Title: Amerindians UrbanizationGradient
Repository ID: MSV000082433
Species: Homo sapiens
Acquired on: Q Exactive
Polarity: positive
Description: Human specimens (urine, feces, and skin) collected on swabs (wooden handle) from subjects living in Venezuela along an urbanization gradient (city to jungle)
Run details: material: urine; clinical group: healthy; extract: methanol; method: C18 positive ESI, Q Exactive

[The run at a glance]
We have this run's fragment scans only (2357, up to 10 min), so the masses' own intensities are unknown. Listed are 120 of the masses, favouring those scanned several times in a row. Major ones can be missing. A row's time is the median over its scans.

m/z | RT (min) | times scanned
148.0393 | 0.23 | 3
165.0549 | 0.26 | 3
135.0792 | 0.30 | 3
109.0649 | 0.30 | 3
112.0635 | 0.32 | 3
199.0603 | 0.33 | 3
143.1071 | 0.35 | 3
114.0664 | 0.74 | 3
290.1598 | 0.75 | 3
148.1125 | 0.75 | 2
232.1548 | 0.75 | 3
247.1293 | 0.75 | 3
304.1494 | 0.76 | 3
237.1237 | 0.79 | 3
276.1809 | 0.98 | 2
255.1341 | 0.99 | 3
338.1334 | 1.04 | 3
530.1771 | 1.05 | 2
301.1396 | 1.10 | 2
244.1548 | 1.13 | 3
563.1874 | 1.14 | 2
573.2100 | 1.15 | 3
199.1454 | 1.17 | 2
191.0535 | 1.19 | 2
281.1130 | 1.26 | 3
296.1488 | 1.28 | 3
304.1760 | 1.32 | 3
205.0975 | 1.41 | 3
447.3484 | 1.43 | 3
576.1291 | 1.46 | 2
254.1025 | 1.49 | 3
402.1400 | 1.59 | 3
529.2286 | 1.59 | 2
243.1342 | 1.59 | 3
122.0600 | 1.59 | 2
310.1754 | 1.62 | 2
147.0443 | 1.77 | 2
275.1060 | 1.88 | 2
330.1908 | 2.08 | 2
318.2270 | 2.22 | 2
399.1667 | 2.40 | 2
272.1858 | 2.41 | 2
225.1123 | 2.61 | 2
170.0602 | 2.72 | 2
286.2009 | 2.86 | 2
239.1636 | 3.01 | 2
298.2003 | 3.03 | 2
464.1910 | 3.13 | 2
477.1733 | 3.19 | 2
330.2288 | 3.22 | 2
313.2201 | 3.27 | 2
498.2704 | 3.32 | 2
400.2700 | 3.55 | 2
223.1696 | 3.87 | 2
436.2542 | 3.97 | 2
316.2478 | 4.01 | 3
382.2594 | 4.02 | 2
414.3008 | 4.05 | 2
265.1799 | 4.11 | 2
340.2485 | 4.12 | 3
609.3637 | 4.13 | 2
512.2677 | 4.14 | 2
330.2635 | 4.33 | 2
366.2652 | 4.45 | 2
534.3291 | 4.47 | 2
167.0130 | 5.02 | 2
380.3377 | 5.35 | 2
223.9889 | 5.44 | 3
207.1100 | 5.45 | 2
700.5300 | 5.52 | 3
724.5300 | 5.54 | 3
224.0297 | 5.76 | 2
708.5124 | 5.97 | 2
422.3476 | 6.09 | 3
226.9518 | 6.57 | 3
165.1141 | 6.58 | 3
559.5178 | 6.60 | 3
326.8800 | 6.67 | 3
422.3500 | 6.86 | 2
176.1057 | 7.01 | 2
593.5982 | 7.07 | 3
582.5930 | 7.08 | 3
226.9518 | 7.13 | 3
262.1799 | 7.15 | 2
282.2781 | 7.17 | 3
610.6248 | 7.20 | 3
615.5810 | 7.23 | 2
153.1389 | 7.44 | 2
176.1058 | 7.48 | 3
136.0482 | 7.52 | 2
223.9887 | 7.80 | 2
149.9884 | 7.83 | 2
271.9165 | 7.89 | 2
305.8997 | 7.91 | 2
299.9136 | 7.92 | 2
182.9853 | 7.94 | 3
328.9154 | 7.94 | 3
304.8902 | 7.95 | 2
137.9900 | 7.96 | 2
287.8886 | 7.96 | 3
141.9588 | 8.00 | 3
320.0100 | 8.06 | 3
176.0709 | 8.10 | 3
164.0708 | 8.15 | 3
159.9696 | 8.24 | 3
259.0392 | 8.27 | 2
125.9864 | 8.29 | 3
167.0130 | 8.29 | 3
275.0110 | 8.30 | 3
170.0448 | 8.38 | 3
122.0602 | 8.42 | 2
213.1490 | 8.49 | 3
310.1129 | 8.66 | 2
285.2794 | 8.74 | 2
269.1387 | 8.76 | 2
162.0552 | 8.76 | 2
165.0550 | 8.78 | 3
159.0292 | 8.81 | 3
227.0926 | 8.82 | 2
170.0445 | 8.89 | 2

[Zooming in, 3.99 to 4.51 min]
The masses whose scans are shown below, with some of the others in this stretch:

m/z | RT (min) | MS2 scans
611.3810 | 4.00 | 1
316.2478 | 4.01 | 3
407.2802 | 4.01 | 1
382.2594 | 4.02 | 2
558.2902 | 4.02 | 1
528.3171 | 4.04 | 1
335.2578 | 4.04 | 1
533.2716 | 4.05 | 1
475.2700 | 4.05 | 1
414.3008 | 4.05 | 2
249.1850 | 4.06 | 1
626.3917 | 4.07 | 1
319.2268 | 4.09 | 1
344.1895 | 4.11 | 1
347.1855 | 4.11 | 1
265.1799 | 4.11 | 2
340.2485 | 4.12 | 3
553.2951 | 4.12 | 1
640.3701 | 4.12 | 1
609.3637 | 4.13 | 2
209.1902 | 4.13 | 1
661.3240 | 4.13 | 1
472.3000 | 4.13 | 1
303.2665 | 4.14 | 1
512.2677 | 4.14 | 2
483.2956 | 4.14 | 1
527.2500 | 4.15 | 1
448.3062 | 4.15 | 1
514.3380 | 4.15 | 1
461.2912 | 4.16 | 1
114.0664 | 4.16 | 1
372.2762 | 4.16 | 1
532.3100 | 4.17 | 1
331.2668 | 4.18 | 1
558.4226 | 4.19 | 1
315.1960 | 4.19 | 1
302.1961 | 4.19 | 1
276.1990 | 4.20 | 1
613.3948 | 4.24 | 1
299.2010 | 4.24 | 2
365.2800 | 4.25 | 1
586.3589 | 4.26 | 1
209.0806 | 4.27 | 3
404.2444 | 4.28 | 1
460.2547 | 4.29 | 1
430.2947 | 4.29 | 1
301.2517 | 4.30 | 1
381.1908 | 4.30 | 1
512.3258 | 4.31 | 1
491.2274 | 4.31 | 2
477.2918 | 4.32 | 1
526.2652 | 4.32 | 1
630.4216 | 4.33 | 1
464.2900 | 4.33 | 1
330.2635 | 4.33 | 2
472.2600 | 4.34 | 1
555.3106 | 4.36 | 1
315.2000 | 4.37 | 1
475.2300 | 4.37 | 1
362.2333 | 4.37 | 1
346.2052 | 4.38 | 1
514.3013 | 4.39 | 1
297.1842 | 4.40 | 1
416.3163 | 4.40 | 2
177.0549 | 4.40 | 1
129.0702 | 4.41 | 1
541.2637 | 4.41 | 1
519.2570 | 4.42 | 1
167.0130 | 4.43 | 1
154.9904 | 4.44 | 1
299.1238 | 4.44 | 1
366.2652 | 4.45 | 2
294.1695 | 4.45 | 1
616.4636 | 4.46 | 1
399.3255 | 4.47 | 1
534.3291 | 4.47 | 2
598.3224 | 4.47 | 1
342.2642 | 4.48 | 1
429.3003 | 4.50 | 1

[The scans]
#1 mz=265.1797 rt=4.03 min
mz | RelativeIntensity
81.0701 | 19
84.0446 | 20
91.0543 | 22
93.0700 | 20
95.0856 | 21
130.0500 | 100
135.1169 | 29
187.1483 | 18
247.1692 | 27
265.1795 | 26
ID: Tentative composition C16H25O3+. Estimated probability 0.56.
Assigned peaks:
  265.1795: C16H25O3+ (precursor)
  247.1692: C16H23O2+ (H2O lost)
  187.1483: C14H19+ (C2H6O3 lost)
  135.1169: C10H15+
  95.0856: C7H11+
  93.0700: C7H9+
  91.0543: C7H7+
  81.0701: C6H9+

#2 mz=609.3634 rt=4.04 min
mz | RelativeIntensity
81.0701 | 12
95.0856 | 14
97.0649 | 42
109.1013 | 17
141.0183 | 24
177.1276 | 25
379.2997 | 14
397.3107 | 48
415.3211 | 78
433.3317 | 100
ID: C33H53O10+; most likely C33H52O10 as [M+H]+. No structure assigned. Estimated probability 0.89.
Assigned peaks:
  433.3317: C27H45O4+
  415.3211: C27H43O3+
  397.3107: C27H41O2+
  379.2997: C27H39O+
  177.1276: C12H17O+
  141.0183: C6H5O4+
  109.1013: C8H13+
  97.0649: C6H9O+
  95.0856: C7H11+
  81.0701: C6H9+

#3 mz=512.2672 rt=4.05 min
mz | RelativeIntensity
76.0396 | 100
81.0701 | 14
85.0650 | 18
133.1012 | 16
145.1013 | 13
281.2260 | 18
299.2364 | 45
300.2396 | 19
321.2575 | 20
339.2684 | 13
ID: Tentative composition C26H42NO7S+. This ion alone may not settle the call. Estimated probability 0.79.
Assigned peaks:
  339.2684: C24H35O+
  321.2575: C24H33+
  299.2364: C21H31O+
  281.2260: C21H29+
  145.1013: C11H13+
  133.1012: C10H13+
  85.0650: C5H9O+
  81.0701: C6H9+
  76.0396: C2H6NO2+

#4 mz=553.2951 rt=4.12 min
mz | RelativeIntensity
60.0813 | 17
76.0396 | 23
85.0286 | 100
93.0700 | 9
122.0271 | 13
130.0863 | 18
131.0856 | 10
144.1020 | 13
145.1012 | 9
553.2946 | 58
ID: By mass alone: 145.1012 C11H13+, 144.1020 C7H14NO2+, 131.0856 C10H11+, 130.0863 C6H12NO2+, 93.0700 C7H9+, 85.0286 C4H5O2+, 76.0396 C2H6NO2+, 60.0813 C3H10N+. Possible markers: 85.0286 (the acylcarnitine marker). Candidate ion formulas, none certain: C28H45N2O7S+, score 0.41.

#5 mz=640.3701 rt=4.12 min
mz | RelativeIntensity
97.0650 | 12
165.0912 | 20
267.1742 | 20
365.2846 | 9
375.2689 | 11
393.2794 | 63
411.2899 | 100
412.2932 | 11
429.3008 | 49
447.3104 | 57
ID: C33H54NO11+; most likely C33H50O11 as [M+NH4]+. No structure assigned. Estimated probability 0.99.
Assigned peaks:
  447.3104: C27H43O5+
  429.3008: C27H41O4+
  411.2899: C27H39O3+
  365.2846: C26H37O+
  267.1742: C19H23O+
  165.0912: C10H13O2+
  97.0650: C6H9O+

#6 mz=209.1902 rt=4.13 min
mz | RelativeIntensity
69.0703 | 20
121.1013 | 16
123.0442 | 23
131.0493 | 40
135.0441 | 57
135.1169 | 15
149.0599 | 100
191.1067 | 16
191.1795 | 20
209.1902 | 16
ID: Ion formula C14H25O+; adduct and structure open. Some main peaks are unassigned, so the spectrum may be mixed.

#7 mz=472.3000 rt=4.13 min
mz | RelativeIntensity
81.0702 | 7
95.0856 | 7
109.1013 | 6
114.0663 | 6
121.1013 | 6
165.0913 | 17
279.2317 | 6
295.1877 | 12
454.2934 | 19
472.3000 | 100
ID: By mass alone: 121.1013 C9H13+, 114.0663 C4H8N3O+, 109.1013 C8H13+, 95.0856 C7H11+, 81.0702 C6H9+.

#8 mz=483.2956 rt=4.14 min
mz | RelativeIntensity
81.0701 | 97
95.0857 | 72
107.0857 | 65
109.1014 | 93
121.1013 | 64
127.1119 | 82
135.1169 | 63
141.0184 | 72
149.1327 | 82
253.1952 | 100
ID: Candidate ion formulas, none certain: C26H43O8+, score 0.82. Assuming C26H43O8+: fragment formulas: 253.1952 C19H25+, 149.1327 C11H17+, 141.0184 C6H5O4+, 135.1169 C10H15+, 127.1119 C8H15O+, 121.1013 C9H13+, 109.1014 C8H13+, 107.0857 C8H11+, 95.0857 C7H11+, 81.0701 C6H9+.

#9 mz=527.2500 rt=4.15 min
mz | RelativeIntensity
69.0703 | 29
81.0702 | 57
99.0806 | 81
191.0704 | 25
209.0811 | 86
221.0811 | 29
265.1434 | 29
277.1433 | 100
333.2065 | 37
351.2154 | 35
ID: C26H39O11+; most likely C26H38O11 as [M+H]+. No structure assigned. Estimated probability 0.78.
Assigned peaks:
  351.2154: C20H31O5+
  333.2065: C20H29O4+
  277.1433: C16H21O4+
  265.1434: C15H21O4+
  221.0811: C12H13O4+
  209.0811: C11H13O4+
  191.0704: C11H11O3+
  99.0806: C6H11O+
  81.0702: C6H9+
  69.0703: C5H9+

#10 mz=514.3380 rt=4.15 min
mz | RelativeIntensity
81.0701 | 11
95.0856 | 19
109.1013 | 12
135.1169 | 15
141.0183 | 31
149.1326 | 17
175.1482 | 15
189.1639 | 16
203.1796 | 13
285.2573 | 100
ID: Tentatively Pregnanediol glucuronide, CC(O)C1CCC2C3CCC4CC(OC5OC(C(=O)O)C(O)C(O)C5O)CCC4(C)C3CCC12C or a related isomer (C27H44O8, [M+NH4]+). Estimated probability 0.57. Likely class: Steroids and steroid derivatives.
Assigned peaks:
  285.2573: C21H33+
  203.1796: C15H23+
  189.1639: C14H21+
  175.1482: C13H19+
  149.1326: C11H17+
  141.0183: C6H5O4+
  135.1169: C10H15+
  109.1013: C8H13+
  95.0856: C7H11+
  81.0701: C6H9+

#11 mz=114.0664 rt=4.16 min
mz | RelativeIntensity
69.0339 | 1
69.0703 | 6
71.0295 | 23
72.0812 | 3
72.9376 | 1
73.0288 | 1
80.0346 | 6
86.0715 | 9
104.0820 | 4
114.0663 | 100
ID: Tentative composition C4H8N3O+.

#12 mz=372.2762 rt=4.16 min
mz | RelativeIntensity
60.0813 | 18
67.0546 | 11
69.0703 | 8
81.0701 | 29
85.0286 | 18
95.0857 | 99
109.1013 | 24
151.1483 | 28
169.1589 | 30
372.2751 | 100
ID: Tentative composition C20H38NO5+. Estimated probability 0.87.
Assigned peaks:
  372.2751: C20H38NO5+ (precursor)
  169.1589: C11H21O+
  151.1483: C11H19+
  109.1013: C8H13+
  95.0857: C7H11+
  85.0286: C4H5O2+
  81.0701: C6H9+
  69.0703: C5H9+
  67.0546: C5H7+
  60.0813: C3H10N+

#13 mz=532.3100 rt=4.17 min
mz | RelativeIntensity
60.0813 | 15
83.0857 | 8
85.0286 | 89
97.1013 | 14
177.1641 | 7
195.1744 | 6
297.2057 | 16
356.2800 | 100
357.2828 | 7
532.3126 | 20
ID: Tentative composition C26H46NO10+. Estimated probability 0.74.
Assigned peaks:
  532.3126: C26H46NO10+ (precursor)
  356.2800: C20H38NO4+
  297.2057: C17H29O4+
  195.1744: C13H23O+
  177.1641: C13H21+
  97.1013: C7H13+
  85.0286: C4H5O2+
  83.0857: C6H11+
  60.0813: C3H10N+

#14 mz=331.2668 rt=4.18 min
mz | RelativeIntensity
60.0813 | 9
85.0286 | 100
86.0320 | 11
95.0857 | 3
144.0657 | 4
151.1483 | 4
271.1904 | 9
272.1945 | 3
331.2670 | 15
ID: Ion formula C18H36NO4+; adduct and structure open. The selected precursor is its M+1 isotope peak. Estimated probability 0.92.

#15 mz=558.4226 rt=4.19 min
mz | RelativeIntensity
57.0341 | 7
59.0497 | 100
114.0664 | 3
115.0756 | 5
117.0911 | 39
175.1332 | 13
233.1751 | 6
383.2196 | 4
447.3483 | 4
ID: [M+NH4]+ of C27H56O10, probably PPG (9), CC(O)COC(C)COC(C)COC(C)COC(C)COC(C)COC(C)COC(C)COC(C)CO. Estimated probability 0.88. Likely class: Organooxygen compounds.
Assigned peaks:
  233.1751: C12H25O4+
  175.1332: C9H19O3+
  117.0911: C6H13O2+
  115.0756: C6H11O2+
  59.0497: C3H7O+
  57.0341: C3H5O+
Structure candidates for C27H56O10 [M+NH4]+, most likely first:
  PPG (9), CC(O)COC(C)COC(C)COC(C)COC(C)COC(C)COC(C)COC(C)COC(C)CO: 0.88
  something else: 0.12

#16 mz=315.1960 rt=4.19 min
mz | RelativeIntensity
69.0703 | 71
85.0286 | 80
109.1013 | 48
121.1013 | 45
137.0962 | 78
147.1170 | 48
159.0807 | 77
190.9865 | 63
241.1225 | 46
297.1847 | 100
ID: C20H26O3, [M+H]+: 4-Oxoretinoic acid or an isomer (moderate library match). CC(C=CC1=C(C)C(=O)CCC1(C)C)=CC=CC(C)=CC(=O)O.
Assigned peaks:
  297.1847: C20H25O2+ (H2O lost)
  241.1225: C16H17O2+ (C4H10O lost)
  159.0807: C11H11O+
  147.1170: C11H15+
  137.0962: C9H13O+
  121.1013: C9H13+
  109.1013: C8H13+
  69.0703: C5H9+

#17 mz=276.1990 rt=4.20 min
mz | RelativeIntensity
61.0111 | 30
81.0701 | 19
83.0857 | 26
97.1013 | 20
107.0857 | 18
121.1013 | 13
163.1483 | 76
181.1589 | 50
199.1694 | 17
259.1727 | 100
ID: Mass differences fit NH3 to 259.1727. Candidate ion formulas, none certain: C14H30NO2S+, score 0.85. Top candidate: [M+H]+ of C14H29NO2S. Assuming C14H30NO2S+: fragments: 259.1727 C14H27O2S+, 199.1694 C12H23O2+, 181.1589 C12H21O+, 163.1483 C12H19+, 121.1013 C9H13+, 107.0857 C8H11+, 97.1013 C7H13+, 83.0857 C6H11+, 81.0701 C6H9+, 61.0111 C2H5S+.

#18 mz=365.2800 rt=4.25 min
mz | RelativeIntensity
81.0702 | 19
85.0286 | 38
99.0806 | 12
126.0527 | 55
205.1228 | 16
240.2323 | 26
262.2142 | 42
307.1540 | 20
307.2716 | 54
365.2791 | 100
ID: Likely Lauramidopropyl betaine, CCCCCCCCCCCC(=O)NCCC[N+](C)(C)CC(=O)[O-] or a close isomer (C19H38N2O3, [M+Na]+). Estimated probability 0.86.
Assigned peaks:
  365.2791: C19H38N2NaO3+ (precursor)
  307.2716: C17H36N2NaO+ (C2H2O2 lost)
  262.2142: C15H29NNaO+
  240.2323: C15H30NO+
  126.0527: C4H9NNaO2+
  99.0806: C6H11O+
  85.0286: C4H5O2+
  81.0702: C6H9+

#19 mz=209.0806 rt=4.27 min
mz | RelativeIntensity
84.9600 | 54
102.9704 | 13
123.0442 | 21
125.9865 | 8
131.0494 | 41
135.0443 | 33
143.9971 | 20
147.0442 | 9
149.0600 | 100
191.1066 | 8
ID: Tentative composition C11H13O4+. May be an in-source fragment. Estimated probability 0.79.
Assigned peaks:
  149.0600: C9H9O2+ (C2H4O2 lost)
  147.0442: C9H7O2+ (C2H6O2 lost)
  135.0443: C8H7O2+ (C3H6O2 lost)
  131.0494: C9H7O+ (C2H6O3 lost)
  123.0442: C7H7O2+ (C4H6O2 lost)

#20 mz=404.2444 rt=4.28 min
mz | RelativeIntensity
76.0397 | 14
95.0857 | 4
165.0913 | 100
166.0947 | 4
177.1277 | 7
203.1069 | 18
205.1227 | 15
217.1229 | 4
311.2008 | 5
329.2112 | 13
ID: C23H34NO5+; most likely C23H33NO5 as [M+H]+. No structure assigned. Estimated probability 0.70.
Assigned peaks:
  329.2112: C21H29O3+ (C2H5NO2 lost)
  311.2008: C21H27O2+ (C2H7NO3 lost)
  217.1229: C14H17O2+
  205.1227: C13H17O2+
  203.1069: C13H15O2+
  177.1277: C12H17O+
  165.0913: C10H13O2+
  95.0857: C7H11+
  76.0397: C2H6NO2+
Structure candidates for C23H33NO5 [M+H]+, most likely first:
  CC(=CCCC1(C)CCc2c(C)c(O)c(C)c(C)c2O1)CCC(=O)NCC(=O)O (in silico): 0.13
  something else: 0.87

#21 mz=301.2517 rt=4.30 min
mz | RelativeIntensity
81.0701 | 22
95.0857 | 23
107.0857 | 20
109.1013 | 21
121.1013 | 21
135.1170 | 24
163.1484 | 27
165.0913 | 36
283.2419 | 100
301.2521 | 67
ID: Tentative composition C21H33O+. Estimated probability 0.76.
Assigned peaks:
  301.2521: C21H33O+ (precursor)
  283.2419: C21H31+ (H2O lost)
  163.1484: C12H19+
  135.1170: C10H15+
  121.1013: C9H13+
  109.1013: C8H13+
  107.0857: C8H11+
  95.0857: C7H11+
  81.0701: C6H9+

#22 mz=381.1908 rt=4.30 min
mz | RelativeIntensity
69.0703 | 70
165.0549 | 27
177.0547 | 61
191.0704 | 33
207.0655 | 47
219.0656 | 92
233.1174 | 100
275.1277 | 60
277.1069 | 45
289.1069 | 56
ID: C20H29O7+; most likely C20H28O7 as [M+H]+. No structure assigned. Estimated probability 0.77.
Assigned peaks:
  277.1069: C15H17O5+
  275.1277: C16H19O4+
  233.1174: C14H17O3+
  219.0656: C12H11O4+
  207.0655: C11H11O4+
  191.0704: C11H11O3+
  177.0547: C10H9O3+
  165.0549: C9H9O3+
  69.0703: C5H9+
Structure candidates for C20H28O7 [M+H]+, most likely first:
  CC(C)=CCC1(O)C(=O)C(C(=O)C(C)C)=C(O)C1(O)C(=O)C=CC(C)(C)O: 0.41
  CC(C)=CC1C(=O)C2(O)C(O)=C(C(=O)C(C)C)C(=O)C2(O)CC1C(C)(C)O: 0.03
  something else: 0.56

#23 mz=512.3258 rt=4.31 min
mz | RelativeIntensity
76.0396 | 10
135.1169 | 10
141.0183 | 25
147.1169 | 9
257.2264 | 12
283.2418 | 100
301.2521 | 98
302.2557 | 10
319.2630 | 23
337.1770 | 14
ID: By mass alone: 147.1169 C11H15+, 135.1169 C10H15+, 76.0396 C2H6NO2+.

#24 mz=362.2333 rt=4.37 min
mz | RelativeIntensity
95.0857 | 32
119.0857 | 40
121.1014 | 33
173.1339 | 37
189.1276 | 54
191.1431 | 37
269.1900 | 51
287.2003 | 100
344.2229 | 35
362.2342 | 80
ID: C21H32NO4+; most likely C21H31NO4 as [M+H]+. No structure assigned. Estimated probability 0.82.
Assigned peaks:
  362.2342: C21H32NO4+ (precursor)
  344.2229: C21H30NO3+ (H2O lost)
  287.2003: C19H27O2+ (C2H5NO2 lost)
  269.1900: C19H25O+ (C2H7NO3 lost)
  191.1431: C13H19O+
  189.1276: C13H17O+
  121.1014: C9H13+
  119.0857: C9H11+
  95.0857: C7H11+

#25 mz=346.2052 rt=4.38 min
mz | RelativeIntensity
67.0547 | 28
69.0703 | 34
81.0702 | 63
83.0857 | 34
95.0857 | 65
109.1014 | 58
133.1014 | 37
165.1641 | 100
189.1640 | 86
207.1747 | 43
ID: Ion formula C17H32NO4S+; adduct and structure open. Estimated probability 0.97.
Assigned peaks:
  207.1747: C14H23O+
  189.1640: C14H21+
  165.1641: C12H21+
  133.1014: C10H13+
  109.1014: C8H13+
  95.0857: C7H11+
  83.0857: C6H11+
  81.0702: C6H9+
  69.0703: C5H9+
  67.0547: C5H7+

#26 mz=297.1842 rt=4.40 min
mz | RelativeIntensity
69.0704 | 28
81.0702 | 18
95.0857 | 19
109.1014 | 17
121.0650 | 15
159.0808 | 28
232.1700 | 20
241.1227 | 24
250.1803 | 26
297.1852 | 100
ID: Tentatively 4-Oxoretinoic acid, CC(C=CC1=C(C)C(=O)CCC1(C)C)=CC=CC(C)=CC(=O)O or a related isomer (C20H26O3, [M+H-H2O]+). Estimated probability 0.56.
Assigned peaks:
  297.1852: C20H25O2+ (precursor)
  241.1227: C16H17O2+ (C4H8 lost)
  159.0808: C11H11O+
  121.0650: C8H9O+
  109.1014: C8H13+
  95.0857: C7H11+
  81.0702: C6H9+
  69.0704: C5H9+
Structure candidates for C20H26O3 [M+H-H2O]+, most likely first:
  4-Oxoretinoic acid, CC(C=CC1=C(C)C(=O)CCC1(C)C)=CC=CC(C)=CC(=O)O: 0.44
  something else: 0.56

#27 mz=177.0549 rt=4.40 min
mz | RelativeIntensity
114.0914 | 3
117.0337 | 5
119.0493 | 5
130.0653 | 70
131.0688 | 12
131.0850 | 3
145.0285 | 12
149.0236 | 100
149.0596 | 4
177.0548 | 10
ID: Tentative composition C10H9O3+. May be an in-source fragment. Estimated probability 0.87.
Assigned peaks:
  177.0548: C10H9O3+ (precursor)
  149.0596: C9H9O2+ (CO lost)
  149.0236: C8H5O3+ (C2H4 lost)
  145.0285: C9H5O2+ (CH4O lost)
  119.0493: C8H7O+ (C2H2O2 lost)
  117.0337: C8H5O+ (C2H4O2 lost)

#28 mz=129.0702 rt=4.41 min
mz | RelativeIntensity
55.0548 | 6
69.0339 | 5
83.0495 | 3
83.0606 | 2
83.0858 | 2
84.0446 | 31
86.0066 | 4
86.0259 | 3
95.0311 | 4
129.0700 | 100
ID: Tentative composition C10H9+.

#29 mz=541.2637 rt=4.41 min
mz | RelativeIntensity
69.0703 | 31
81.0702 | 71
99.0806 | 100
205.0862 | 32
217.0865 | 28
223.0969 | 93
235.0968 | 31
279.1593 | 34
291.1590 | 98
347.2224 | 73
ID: Tentative composition C27H41O11+. Estimated probability 0.74.
Assigned peaks:
  347.2224: C21H31O4+
  291.1590: C17H23O4+
  279.1593: C16H23O4+
  235.0968: C13H15O4+
  223.0969: C12H15O4+
  217.0865: C13H13O3+
  205.0862: C12H13O3+
  99.0806: C6H11O+
  81.0702: C6H9+
  69.0703: C5H9+

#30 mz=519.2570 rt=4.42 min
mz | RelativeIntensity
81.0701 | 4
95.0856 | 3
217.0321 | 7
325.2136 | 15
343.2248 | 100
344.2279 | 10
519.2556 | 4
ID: C26H40NaO9+; most likely C26H40O9 as [M+Na]+. No structure assigned. Estimated probability 0.96.
Assigned peaks:
  519.2556: C26H40NaO9+ (precursor)
  343.2248: C20H32NaO3+
  325.2136: C20H30NaO2+
  217.0321: C6H10NaO7+
  81.0701: C6H9+

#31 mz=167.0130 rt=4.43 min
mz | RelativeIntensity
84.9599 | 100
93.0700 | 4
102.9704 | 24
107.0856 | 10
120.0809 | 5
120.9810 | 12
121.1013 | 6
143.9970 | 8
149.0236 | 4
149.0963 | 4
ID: Reads as inorganic or metal-containing ion. Estimated probability 0.80.

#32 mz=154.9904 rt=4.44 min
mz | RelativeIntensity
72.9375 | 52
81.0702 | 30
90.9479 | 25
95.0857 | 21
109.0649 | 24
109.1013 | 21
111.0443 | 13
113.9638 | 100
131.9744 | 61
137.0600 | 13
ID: Likely iron adduct ion: FeC4H7N2O+. Estimated probability 0.93.

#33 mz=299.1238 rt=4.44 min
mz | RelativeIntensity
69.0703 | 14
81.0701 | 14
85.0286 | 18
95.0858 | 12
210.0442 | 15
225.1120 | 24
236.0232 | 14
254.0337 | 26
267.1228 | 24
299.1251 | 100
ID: By mass alone: 95.0858 C7H11+, 85.0286 C4H5O2+, 81.0701 C6H9+, 69.0703 C5H9+.

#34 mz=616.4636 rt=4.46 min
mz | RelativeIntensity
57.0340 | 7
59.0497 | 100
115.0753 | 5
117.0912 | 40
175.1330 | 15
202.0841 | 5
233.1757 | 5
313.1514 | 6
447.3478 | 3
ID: [M+NH4]+ of C30H62O11, probably PPG (10), CC(O)COC(C)COC(C)COC(C)COC(C)COC(C)COC(C)COC(C)COC(C)COC(C)CO. Estimated probability 0.81. Likely class: Organooxygen compounds.
Assigned peaks:
  233.1757: C12H25O4+
  175.1330: C9H19O3+
  117.0912: C6H13O2+
  115.0753: C6H11O2+
  59.0497: C3H7O+
  57.0340: C3H5O+
Structure candidates for C30H62O11 [M+NH4]+, most likely first:
  PPG (10), CC(O)COC(C)COC(C)COC(C)COC(C)COC(C)COC(C)COC(C)COC(C)COC(C)CO: 0.81
  CC(O)COC(C)COC(C)COC(C)COC(C)COCC(C)OCC(C)OCC(C)OCC(C)OCC(C)O: 0.06
  something else: 0.13

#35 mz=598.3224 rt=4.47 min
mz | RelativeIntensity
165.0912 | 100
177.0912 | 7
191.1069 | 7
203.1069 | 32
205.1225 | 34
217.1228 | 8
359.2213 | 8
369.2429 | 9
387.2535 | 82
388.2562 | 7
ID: Candidate ion formulas, none certain: C30H48NO11+, score 0.74. Top candidate: [M+NH4]+ of C30H44O11. Assuming C30H48NO11+: assigned product ions: 387.2535 C24H35O4+, 369.2429 C24H33O3+, 359.2213 C22H31O4+, 217.1228 C14H17O2+, 205.1225 C13H17O2+, 203.1069 C13H15O2+, 191.1069 C12H15O2+, 177.0912 C11H13O2+, 165.0912 C10H13O2+.

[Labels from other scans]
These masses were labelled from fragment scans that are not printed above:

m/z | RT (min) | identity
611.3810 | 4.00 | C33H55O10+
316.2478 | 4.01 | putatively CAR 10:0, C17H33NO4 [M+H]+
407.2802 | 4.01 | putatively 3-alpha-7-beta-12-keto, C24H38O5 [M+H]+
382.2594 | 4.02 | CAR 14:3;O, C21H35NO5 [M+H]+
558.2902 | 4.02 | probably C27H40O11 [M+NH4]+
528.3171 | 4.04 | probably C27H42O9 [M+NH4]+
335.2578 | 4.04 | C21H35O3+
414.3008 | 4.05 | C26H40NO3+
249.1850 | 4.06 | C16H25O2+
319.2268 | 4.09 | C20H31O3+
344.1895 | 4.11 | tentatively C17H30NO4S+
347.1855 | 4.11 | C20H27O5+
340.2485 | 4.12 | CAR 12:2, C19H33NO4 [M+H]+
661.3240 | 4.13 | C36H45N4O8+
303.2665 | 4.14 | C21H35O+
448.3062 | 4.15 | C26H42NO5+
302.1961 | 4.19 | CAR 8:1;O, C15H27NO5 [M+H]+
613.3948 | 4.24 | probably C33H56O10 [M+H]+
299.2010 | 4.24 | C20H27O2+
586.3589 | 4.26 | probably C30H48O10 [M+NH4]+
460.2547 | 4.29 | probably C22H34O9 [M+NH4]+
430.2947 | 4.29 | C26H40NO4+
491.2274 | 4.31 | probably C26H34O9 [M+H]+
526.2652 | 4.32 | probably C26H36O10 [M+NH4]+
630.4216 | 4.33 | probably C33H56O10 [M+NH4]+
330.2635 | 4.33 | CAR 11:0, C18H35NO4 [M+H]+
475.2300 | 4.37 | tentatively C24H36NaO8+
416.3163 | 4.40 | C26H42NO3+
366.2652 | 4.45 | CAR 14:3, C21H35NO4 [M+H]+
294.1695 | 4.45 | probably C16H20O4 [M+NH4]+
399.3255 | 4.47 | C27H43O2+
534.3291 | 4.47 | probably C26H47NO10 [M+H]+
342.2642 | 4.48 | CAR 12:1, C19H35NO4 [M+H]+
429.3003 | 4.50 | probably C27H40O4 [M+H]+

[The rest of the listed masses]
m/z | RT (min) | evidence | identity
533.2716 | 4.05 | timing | probably [M+Na]+ of the molecule that gives 528.3171 (C27H42O9)
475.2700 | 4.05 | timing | probably [M+H-2H2O]+ of the molecule that gives 528.3171 (C27H42O9)
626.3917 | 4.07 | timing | probably [M+NH4]+ of the molecule that gives 609.3637 (C33H52O10)
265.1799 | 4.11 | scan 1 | tentatively C16H25O3+
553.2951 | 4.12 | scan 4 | not assigned
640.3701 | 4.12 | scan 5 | probably C33H50O11 [M+NH4]+
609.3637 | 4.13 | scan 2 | probably C33H52O10 [M+H]+
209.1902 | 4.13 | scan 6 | probably C14H25O+ (the spectrum may be mixed)
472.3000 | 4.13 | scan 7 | not assigned
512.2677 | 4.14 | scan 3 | tentatively C26H42NO7S+
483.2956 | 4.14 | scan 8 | not assigned
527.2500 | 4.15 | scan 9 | probably C26H38O11 [M+H]+
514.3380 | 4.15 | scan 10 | tentatively Pregnanediol glucuronide or an isomer, C27H44O8 [M+NH4]+
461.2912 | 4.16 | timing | probably [M+H-2H2O]+ of the molecule that gives 514.3380 (tentatively Pregnanediol glucuronide or an isomer)
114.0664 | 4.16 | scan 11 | tentatively C4H8N3O+
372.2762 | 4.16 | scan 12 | tentatively C20H38NO5+
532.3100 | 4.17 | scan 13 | tentatively C26H46NO10+
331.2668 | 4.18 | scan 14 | perhaps an isotope peak of C18H36NO4+
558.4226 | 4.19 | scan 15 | likely PPG (9), C27H56O10 [M+NH4]+, usually a lab contaminant
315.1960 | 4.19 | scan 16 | tentatively 4-Oxoretinoic acid or an isomer, C20H26O3 [M+H]+
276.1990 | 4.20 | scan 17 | not assigned
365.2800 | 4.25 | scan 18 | likely Lauramidopropyl betaine or an isomer, C19H38N2O3 [M+Na]+, usually a lab contaminant
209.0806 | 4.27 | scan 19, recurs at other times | tentatively C11H13O4+ (perhaps background, or a peak's tail)
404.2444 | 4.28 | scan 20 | probably C23H33NO5 [M+H]+
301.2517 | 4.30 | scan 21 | tentatively C21H33O+
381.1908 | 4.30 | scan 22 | probably C20H28O7 [M+H]+
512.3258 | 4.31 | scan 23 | not assigned
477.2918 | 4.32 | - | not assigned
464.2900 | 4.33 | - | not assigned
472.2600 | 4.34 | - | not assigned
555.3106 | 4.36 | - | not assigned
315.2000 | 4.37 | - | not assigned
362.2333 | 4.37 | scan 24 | probably C21H31NO4 [M+H]+
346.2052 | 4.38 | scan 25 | C17H32NO4S+
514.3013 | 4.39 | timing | probably [M+NH4]+ of the molecule that gives 519.2570 (C26H40O9)
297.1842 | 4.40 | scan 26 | tentatively 4-Oxoretinoic acid or an isomer, C20H26O3 [M+H-H2O]+
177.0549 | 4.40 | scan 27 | tentatively C10H9O3+
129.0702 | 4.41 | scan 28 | tentatively C10H9+
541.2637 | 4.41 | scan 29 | tentatively C27H41O11+
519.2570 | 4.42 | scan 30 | probably C26H40O9 [M+Na]+
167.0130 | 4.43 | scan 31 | probably an inorganic or metal-containing ion
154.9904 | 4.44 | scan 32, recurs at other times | probably an iron adduct ion (perhaps background, or a peak's tail)
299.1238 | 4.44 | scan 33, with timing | probably [M+Na]+ of the molecule that gives 294.1695 (C16H20O4)
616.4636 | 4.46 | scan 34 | likely PPG (10), C30H62O11 [M+NH4]+, usually a lab contaminant
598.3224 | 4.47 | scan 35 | not assigned

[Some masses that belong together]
- At 4.04 min, 3 masses probably come from one molecule, C27H42O9: 528.3171 [M+NH4]+, 533.2716 [M+Na]+ and 475.2700 [M+H-2H2O]+.
- At 4.13 min, 2 masses probably come from one molecule, C33H52O10: 609.3637 [M+H]+ and 626.3917 [M+NH4]+.
- At 4.15 min, 2 masses probably come from one molecule, tentatively Pregnanediol glucuronide or an isomer (C27H44O8): 514.3380 [M+NH4]+ and 461.2912 [M+H-2H2O]+.
- At 4.42 min, 2 masses probably come from one molecule, C26H40O9: 519.2570 [M+Na]+ and 514.3013 [M+NH4]+.
- At 4.45 min, 2 masses probably come from one molecule, C16H20O4: 294.1695 [M+NH4]+ and 299.1238 [M+Na]+.